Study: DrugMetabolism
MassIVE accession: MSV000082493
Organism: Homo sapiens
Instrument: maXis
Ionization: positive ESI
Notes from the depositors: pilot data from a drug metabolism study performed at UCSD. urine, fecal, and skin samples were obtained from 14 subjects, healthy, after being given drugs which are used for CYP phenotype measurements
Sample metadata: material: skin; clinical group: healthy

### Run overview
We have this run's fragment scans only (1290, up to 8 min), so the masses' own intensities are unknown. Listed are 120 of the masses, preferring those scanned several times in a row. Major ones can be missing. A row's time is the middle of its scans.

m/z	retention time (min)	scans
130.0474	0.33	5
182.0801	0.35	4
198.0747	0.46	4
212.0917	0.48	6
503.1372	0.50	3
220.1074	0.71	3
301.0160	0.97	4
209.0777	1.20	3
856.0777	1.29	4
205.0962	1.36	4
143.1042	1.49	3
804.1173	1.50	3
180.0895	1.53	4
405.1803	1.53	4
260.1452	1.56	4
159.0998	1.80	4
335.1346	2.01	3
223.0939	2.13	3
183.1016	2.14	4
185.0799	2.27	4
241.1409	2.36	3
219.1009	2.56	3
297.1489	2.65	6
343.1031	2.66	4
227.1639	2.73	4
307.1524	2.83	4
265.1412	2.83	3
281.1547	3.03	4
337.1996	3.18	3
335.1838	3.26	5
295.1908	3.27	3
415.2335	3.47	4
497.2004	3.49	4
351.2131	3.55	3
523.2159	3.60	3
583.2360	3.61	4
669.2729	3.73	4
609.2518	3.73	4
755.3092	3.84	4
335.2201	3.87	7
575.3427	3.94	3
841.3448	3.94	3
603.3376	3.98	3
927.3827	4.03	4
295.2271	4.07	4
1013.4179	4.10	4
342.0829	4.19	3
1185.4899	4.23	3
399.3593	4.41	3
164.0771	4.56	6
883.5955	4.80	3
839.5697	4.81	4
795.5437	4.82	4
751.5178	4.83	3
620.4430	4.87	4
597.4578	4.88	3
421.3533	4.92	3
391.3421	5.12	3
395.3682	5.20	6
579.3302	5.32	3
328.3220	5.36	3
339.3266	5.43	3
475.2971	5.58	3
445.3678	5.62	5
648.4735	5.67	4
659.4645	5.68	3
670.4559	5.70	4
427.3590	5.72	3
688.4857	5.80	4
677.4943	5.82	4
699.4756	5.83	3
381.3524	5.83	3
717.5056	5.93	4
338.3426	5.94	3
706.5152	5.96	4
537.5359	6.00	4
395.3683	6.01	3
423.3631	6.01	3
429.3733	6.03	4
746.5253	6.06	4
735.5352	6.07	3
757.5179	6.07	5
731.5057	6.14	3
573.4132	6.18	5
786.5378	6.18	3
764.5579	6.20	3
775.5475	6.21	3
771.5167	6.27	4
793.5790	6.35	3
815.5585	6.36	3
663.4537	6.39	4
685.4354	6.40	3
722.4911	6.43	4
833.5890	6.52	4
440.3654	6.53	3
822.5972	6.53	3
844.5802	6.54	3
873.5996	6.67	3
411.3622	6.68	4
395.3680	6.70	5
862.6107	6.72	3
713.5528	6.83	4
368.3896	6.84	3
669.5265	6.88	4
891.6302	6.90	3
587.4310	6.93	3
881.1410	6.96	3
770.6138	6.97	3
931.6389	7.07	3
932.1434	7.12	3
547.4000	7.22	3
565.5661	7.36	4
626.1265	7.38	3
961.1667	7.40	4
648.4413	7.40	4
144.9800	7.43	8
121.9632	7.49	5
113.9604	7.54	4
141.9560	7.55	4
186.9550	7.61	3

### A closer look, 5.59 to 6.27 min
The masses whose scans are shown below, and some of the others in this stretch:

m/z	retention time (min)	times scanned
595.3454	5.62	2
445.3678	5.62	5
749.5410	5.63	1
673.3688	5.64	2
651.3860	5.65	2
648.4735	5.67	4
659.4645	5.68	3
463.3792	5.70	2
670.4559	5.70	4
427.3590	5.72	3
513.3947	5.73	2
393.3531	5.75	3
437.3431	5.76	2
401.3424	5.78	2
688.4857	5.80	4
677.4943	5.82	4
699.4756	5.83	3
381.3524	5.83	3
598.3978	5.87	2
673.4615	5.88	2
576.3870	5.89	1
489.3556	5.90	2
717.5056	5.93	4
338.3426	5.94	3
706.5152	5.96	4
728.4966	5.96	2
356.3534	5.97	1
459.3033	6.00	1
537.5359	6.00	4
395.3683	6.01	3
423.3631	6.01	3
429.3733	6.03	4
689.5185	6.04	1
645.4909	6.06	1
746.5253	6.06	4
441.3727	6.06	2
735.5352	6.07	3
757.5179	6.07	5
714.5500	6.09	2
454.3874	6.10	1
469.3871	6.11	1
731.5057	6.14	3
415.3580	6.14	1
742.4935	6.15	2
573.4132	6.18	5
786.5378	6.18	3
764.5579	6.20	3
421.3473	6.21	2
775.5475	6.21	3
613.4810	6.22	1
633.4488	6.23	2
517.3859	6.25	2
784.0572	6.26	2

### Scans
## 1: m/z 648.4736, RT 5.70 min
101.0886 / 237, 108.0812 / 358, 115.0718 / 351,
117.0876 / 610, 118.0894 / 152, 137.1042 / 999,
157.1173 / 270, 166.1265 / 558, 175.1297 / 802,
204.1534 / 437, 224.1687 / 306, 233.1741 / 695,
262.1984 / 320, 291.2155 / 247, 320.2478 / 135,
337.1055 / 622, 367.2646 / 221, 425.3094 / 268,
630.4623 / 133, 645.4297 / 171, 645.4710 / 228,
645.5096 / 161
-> Precursor loses H2O to 630.4623. By mass alone: 108.0812 C7H10N+.

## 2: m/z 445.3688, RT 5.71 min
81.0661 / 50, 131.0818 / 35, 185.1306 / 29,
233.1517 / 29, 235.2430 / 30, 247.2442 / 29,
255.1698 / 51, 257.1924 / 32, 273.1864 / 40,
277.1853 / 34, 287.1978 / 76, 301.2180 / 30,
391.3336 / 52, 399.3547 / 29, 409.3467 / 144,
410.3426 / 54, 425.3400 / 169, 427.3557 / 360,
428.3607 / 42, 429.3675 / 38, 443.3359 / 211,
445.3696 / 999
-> Best ion formula, uncertain: C29H49O3+. Estimated probability 0.82.
Annotated peaks:
  m/z 185.1306 C14H17+
  m/z 233.1517 C15H21O2+
  m/z 235.2430 C17H31+
  m/z 273.1864 C18H25O2+
  m/z 287.1978 C19H27O2+
  m/z 301.2180 C20H29O2+
  m/z 391.3336 C29H43+
  m/z 409.3467 C29H45O+
  m/z 427.3557 C29H47O2+
  m/z 445.3696 C29H49O3+ (precursor)
Possible structures for C29H48O3 [M+H]+ (probability):
  CCC(CCC(C)C1CCC2C3C(O)C=C4CC(O)CC(=O)C4(C)C3CCC12C)C(C)C 0.10
  3b,5-dihydroxy-5a-stigmast-7-en-6-one, CCC(CCC(C)C1CCC2C3=CC(=O)C4(O)CC(O)CCC4(C)C3CCC21C)C(C)C 0.05
  not listed 0.85

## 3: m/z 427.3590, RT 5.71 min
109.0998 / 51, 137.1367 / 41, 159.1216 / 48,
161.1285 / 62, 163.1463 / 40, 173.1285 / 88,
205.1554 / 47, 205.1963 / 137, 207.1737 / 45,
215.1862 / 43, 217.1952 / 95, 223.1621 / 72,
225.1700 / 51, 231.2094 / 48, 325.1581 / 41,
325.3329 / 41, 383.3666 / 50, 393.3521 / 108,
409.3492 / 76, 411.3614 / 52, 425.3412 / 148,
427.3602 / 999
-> Best ion formula, uncertain: C29H47O2+.

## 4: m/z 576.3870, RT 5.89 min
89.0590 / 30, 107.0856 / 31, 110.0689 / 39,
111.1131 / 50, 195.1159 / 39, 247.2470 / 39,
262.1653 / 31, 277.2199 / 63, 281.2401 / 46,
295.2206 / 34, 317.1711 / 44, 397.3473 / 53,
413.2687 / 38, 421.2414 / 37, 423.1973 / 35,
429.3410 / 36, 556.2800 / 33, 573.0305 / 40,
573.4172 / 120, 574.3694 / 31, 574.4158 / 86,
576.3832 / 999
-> By mass alone: 107.0856 C8H11+, 89.0590 C4H9O2+.

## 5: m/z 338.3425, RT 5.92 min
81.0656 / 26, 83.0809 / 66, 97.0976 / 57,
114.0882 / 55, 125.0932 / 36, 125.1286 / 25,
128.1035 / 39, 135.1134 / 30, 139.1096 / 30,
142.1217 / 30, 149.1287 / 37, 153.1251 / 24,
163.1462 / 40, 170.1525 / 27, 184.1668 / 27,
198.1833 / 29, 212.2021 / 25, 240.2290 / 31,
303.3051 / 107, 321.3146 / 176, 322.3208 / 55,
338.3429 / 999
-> Tentatively the lipid FA 22:1 amide (C22H43NO, [M+H]+). Estimated probability 0.50.
Annotated peaks:
  m/z 139.1096 C9H15O+
  m/z 142.1217 C8H16NO+
  m/z 153.1251 C10H17O+
  m/z 163.1462 C12H19+
  m/z 170.1525 C10H20NO+
  m/z 184.1668 C11H22NO+
  m/z 198.1833 C12H24NO+
  m/z 212.2021 C13H26NO+
  m/z 240.2290 C15H30NO+
  m/z 303.3051 C22H39+
  m/z 321.3146 C22H41O+
  m/z 338.3429 C22H44NO+ (precursor)

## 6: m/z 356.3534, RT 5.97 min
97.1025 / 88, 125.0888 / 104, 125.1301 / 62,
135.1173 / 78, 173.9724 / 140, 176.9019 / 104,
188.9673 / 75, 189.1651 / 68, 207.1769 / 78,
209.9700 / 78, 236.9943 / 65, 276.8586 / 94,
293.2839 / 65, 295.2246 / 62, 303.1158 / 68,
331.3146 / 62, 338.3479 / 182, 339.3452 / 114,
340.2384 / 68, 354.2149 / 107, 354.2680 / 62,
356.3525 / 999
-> Best ion formula, uncertain: C22H46NO2+.

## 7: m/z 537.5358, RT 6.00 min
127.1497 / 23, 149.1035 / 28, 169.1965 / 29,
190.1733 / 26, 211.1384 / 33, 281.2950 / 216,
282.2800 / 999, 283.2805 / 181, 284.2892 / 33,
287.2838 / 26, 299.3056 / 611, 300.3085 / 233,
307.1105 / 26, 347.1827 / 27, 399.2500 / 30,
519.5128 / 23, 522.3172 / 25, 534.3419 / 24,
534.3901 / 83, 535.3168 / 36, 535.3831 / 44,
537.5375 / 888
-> [M+H]+ of C34H68N2O2; a weak lead is N-[2-(hexadecanoylamino)ethyl]hexadecanamide, CCCCCCCCCCCCCCCC(=O)NCCNC(=O)CCCCCCCCCCCCCCC or something close to it. Estimated probability 0.63. Likely class: Fatty Acyls. A better scan would help confirm this.
Annotated peaks:
  m/z 281.2950 C18H37N2+
  m/z 282.2800 C18H36NO+
  m/z 299.3056 C18H39N2O+
  m/z 537.5375 C34H69N2O2+ (precursor)

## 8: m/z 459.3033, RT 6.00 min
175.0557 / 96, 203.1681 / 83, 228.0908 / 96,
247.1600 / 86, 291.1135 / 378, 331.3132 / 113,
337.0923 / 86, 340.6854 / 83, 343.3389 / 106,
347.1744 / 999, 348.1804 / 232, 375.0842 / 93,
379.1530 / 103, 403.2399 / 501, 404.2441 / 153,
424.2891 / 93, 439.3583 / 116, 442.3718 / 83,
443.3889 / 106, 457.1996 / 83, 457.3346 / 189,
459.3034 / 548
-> C28H44O3P+; most likely C28H43O3P as [M+H]+. No structure assigned. Estimated probability 0.89. Likely class: Benzene and substituted derivatives. A better scan would help confirm this.
Annotated peaks:
  m/z 291.1135 C16H20O3P+
  m/z 347.1744 C20H28O3P+
  m/z 403.2399 C24H36O3P+
  m/z 459.3034 C28H44O3P+ (precursor)
Possible structures for C28H43O3P [M+H]+ (probability):
  bis(2,4-ditert-butylphenyl) hydrogen phosphite, CC(C)(C)c1ccc(OP(O)Oc2ccc(C(C)(C)C)cc2C(C)(C)C)c(C(C)(C)C)c1 0.48
  bis(2,6-ditert-butylphenyl) hydrogen phosphite, CC(C)(C)c1cccc(C(C)(C)C)c1OP(O)Oc1c(C(C)(C)C)cccc1C(C)(C)C 0.03
  not listed 0.49

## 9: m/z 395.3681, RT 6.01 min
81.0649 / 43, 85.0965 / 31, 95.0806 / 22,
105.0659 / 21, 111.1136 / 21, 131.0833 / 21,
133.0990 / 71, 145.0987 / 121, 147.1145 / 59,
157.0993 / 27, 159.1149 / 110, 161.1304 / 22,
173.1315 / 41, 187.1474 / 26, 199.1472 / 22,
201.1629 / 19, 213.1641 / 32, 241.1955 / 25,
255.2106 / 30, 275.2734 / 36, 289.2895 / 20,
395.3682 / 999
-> Best ion formula, uncertain: C29H47+. Estimated probability 0.88. Likely class: Steroids and steroid derivatives.
Annotated peaks:
  m/z 131.0833 C10H11+
  m/z 133.0990 C10H13+
  m/z 147.1145 C11H15+
  m/z 157.0993 C12H13+
  m/z 159.1149 C12H15+
  m/z 161.1304 C12H17+
  m/z 173.1315 C13H17+
  m/z 187.1474 C14H19+
  m/z 199.1472 C15H19+
  m/z 201.1629 C15H21+
  m/z 213.1641 C16H21+
  m/z 241.1955 C18H25+
  m/z 255.2106 C19H27+
  m/z 275.2734 C20H35+
  m/z 289.2895 C21H37+
  m/z 395.3682 C29H47+ (precursor)
Possible structures (probability):
  Ikshusterol, CCC(CCC(C)C1CCC2C3C(O)C=C4CC(O)CCC4(C)C3CCC12C)C(C)C as [M+H-2H2O]+ 0.19
  Stigmast-4-ene-3,6-diol, CCC(CCC(C)C1CCC2C3CC(O)C4=CC(O)CCC4(C)C3CCC12C)C(C)C as [M+H-2H2O]+ 0.04
  CCC(CCC(C)C1CCC2C3C=CC4=CC=CCC4(C)C3CCC12C)C(C)C as [M+H]+ 0.04
  not listed 0.73

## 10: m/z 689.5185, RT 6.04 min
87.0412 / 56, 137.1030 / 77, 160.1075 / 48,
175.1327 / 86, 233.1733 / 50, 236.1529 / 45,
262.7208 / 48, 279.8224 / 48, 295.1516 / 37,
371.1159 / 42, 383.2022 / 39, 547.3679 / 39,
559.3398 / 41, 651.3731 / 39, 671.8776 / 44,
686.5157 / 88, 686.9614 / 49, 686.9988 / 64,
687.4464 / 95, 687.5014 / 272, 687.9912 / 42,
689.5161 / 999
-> Best ion formula, uncertain: C36H74NaO10+. Another ion of the same compound would help confirm this.

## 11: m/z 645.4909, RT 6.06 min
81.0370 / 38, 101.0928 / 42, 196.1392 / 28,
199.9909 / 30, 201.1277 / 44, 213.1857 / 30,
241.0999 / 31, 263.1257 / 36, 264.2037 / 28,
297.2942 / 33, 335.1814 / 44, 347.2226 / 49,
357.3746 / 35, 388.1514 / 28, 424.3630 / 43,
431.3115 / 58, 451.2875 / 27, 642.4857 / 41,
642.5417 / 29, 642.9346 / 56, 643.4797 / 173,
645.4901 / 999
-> Best ion formula, uncertain: C34H70NaO9+. Another ion of the same compound would help confirm this.

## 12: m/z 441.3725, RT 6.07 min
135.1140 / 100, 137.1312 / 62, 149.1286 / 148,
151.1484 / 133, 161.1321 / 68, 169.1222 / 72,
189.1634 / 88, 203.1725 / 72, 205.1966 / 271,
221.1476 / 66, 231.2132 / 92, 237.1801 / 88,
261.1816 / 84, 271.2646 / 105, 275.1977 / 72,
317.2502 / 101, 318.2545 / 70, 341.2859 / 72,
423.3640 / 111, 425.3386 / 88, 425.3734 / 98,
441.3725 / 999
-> Best ion formula, uncertain: C30H49O2+.

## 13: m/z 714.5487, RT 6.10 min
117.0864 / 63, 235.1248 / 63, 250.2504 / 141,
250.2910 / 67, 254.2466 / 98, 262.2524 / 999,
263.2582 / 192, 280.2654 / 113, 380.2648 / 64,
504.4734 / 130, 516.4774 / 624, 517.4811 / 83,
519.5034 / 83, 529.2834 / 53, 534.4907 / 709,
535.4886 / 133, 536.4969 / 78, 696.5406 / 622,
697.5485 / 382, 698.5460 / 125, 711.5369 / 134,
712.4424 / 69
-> Tentatively the lipid HexCer 34:2;O3 (C40H75NO9, [M+H]+). Estimated probability 0.58.
Annotated peaks:
  m/z 250.2504 C17H32N+
  m/z 254.2466 C16H32NO+
  m/z 262.2524 C18H32N+
  m/z 380.2648 C18H38NO7+
  m/z 504.4734 C33H62NO2+
  m/z 516.4774 C34H62NO2+
  m/z 534.4907 C34H64NO3+
  m/z 535.4886 C38H63O+
  m/z 696.5406 C40H74NO8+

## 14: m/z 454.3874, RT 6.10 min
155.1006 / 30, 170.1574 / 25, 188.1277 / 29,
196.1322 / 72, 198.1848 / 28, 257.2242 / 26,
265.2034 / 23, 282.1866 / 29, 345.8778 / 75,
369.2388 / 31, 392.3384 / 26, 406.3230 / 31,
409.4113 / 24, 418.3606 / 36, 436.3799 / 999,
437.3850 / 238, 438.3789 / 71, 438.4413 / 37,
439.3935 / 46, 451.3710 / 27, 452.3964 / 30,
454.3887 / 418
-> Best ion formula, uncertain: C27H52NO4+. Estimated probability 0.61.
Annotated peaks:
  m/z 196.1322 C11H18NO2+
  m/z 436.3799 C27H50NO3+
  m/z 454.3887 C27H52NO4+ (precursor)

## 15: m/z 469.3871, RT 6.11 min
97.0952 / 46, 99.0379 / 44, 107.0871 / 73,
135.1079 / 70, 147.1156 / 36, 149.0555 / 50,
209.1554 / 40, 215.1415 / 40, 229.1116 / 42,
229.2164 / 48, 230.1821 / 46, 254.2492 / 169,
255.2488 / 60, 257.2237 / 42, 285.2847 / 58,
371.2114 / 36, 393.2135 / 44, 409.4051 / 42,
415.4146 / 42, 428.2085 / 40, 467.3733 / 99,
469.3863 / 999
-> Best ion formula, uncertain: C26H54NaO5+. Another ion of the same compound would help confirm this.

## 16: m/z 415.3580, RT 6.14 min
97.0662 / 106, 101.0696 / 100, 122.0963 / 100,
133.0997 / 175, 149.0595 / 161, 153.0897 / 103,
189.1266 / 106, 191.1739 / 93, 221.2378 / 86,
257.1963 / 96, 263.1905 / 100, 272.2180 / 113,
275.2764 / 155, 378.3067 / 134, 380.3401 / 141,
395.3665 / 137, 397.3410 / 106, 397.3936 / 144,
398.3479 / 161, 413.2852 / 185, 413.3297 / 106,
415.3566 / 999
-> The ion is C28H47O2+. A better scan would help confirm this.

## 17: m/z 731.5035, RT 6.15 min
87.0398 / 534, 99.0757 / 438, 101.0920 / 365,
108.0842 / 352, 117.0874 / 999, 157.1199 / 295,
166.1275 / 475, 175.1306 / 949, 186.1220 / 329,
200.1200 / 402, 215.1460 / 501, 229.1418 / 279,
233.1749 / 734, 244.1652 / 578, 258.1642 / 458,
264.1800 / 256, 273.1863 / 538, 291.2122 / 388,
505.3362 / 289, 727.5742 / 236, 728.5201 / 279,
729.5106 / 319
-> Best ion formula, uncertain: C41H73NaO7P+. Another ion of the same compound would help confirm this.

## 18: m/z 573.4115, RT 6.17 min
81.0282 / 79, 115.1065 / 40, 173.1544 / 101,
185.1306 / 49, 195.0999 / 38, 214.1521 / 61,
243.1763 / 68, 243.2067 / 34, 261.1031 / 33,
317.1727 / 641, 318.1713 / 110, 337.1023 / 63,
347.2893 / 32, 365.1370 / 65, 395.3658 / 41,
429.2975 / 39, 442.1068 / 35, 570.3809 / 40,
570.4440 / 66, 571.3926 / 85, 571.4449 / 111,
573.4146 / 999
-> C33H58NaO6+; most likely C33H58O6 as [M+Na]+. No structure assigned. A better scan would help confirm this. Estimated probability 0.73.
Annotated peaks:
  m/z 173.1544 C10H21O2+
  m/z 317.1727 C17H26NaO4+
  m/z 429.2975 C25H42NaO4+
  m/z 573.4146 C33H58NaO6+ (precursor)

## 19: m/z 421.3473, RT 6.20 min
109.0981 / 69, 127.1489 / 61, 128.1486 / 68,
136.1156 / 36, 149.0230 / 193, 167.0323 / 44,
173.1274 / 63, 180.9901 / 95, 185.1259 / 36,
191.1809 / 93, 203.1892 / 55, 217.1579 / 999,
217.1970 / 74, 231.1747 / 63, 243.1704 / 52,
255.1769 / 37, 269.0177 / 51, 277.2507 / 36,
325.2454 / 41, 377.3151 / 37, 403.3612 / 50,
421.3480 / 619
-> Best ion formula, uncertain: C30H45O+. A better scan would help confirm this. Estimated probability 0.80.
Annotated peaks:
  m/z 127.1489 C9H19+
  m/z 217.1579 C15H21O+
  m/z 231.1747 C16H23O+
  m/z 421.3480 C30H45O+ (precursor)

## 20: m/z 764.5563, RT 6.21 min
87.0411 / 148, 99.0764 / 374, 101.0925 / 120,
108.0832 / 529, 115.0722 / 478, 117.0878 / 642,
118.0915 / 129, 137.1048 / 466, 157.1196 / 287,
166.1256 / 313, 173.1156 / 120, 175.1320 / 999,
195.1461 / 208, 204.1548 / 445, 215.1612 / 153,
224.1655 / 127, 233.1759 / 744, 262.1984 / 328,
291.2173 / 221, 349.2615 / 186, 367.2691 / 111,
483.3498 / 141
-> Best ion formula, uncertain: C42H79NNaO9+. Another ion of the same compound would help confirm this. Much of the strong signal is not assigned to this ion.

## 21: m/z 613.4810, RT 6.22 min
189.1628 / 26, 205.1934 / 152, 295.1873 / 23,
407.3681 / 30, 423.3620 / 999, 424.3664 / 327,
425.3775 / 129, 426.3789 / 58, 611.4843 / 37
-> Best ion formula, uncertain: C39H65O5+. Estimated probability 0.57.
Annotated peaks:
  m/z 205.1934 C15H25+
  m/z 423.3620 C30H47O+
  m/z 425.3775 C30H49O+

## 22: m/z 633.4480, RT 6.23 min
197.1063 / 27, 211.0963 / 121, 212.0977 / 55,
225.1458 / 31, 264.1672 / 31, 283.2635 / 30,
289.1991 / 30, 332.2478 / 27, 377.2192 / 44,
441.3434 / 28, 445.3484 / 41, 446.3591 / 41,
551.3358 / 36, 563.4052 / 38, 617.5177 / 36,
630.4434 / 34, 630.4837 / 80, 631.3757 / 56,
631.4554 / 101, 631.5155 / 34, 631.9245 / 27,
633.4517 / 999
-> Best ion formula, uncertain: C39H62NaO5+. Another ion of the same compound would help confirm this.

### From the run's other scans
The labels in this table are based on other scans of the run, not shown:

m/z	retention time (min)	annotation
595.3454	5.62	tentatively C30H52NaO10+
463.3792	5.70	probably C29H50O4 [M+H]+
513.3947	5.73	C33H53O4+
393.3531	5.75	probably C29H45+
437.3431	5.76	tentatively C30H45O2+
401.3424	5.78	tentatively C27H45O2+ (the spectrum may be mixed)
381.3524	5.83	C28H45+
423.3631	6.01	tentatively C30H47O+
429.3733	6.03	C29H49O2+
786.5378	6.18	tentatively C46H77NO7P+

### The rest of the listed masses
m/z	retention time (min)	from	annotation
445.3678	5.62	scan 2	tentatively C29H49O3+
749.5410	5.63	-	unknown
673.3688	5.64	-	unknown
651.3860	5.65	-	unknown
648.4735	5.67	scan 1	unknown
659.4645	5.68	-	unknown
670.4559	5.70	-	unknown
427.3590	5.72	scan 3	tentatively C29H47O2+
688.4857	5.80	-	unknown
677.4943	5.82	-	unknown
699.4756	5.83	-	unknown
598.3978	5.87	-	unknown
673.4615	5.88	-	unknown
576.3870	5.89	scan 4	unknown
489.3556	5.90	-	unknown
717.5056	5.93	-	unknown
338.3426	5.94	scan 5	tentatively FA 22:1 amide, C22H43NO [M+H]+, usually a lab contaminant
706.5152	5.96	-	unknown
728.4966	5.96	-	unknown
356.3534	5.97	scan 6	tentatively C22H46NO2+
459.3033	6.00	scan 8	probably C28H43O3P [M+H]+
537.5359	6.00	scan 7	tentatively N-[2-(hexadecanoylamino)ethyl]hexadecanamide or an isomer, C34H68N2O2 [M+H]+, usually a lab contaminant
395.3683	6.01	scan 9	tentatively C29H47+
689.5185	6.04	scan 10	tentatively C36H74NaO10+
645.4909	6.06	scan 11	tentatively C34H70NaO9+
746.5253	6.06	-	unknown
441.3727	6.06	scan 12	tentatively C30H49O2+
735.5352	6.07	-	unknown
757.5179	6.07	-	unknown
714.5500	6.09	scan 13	tentatively HexCer 34:2;O3, C40H75NO9 [M+H]+
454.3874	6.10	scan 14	tentatively C27H52NO4+
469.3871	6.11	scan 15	tentatively C26H54NaO5+
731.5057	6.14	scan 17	tentatively C41H73NaO7P+
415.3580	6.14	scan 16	probably C28H47O2+
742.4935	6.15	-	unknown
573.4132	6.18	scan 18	probably C33H58O6 [M+Na]+
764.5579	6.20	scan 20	tentatively C42H79NNaO9+ (the spectrum may be mixed)
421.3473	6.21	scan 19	tentatively C30H45O+
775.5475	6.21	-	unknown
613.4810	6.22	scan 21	tentatively C39H65O5+
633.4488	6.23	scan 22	tentatively C39H62NaO5+
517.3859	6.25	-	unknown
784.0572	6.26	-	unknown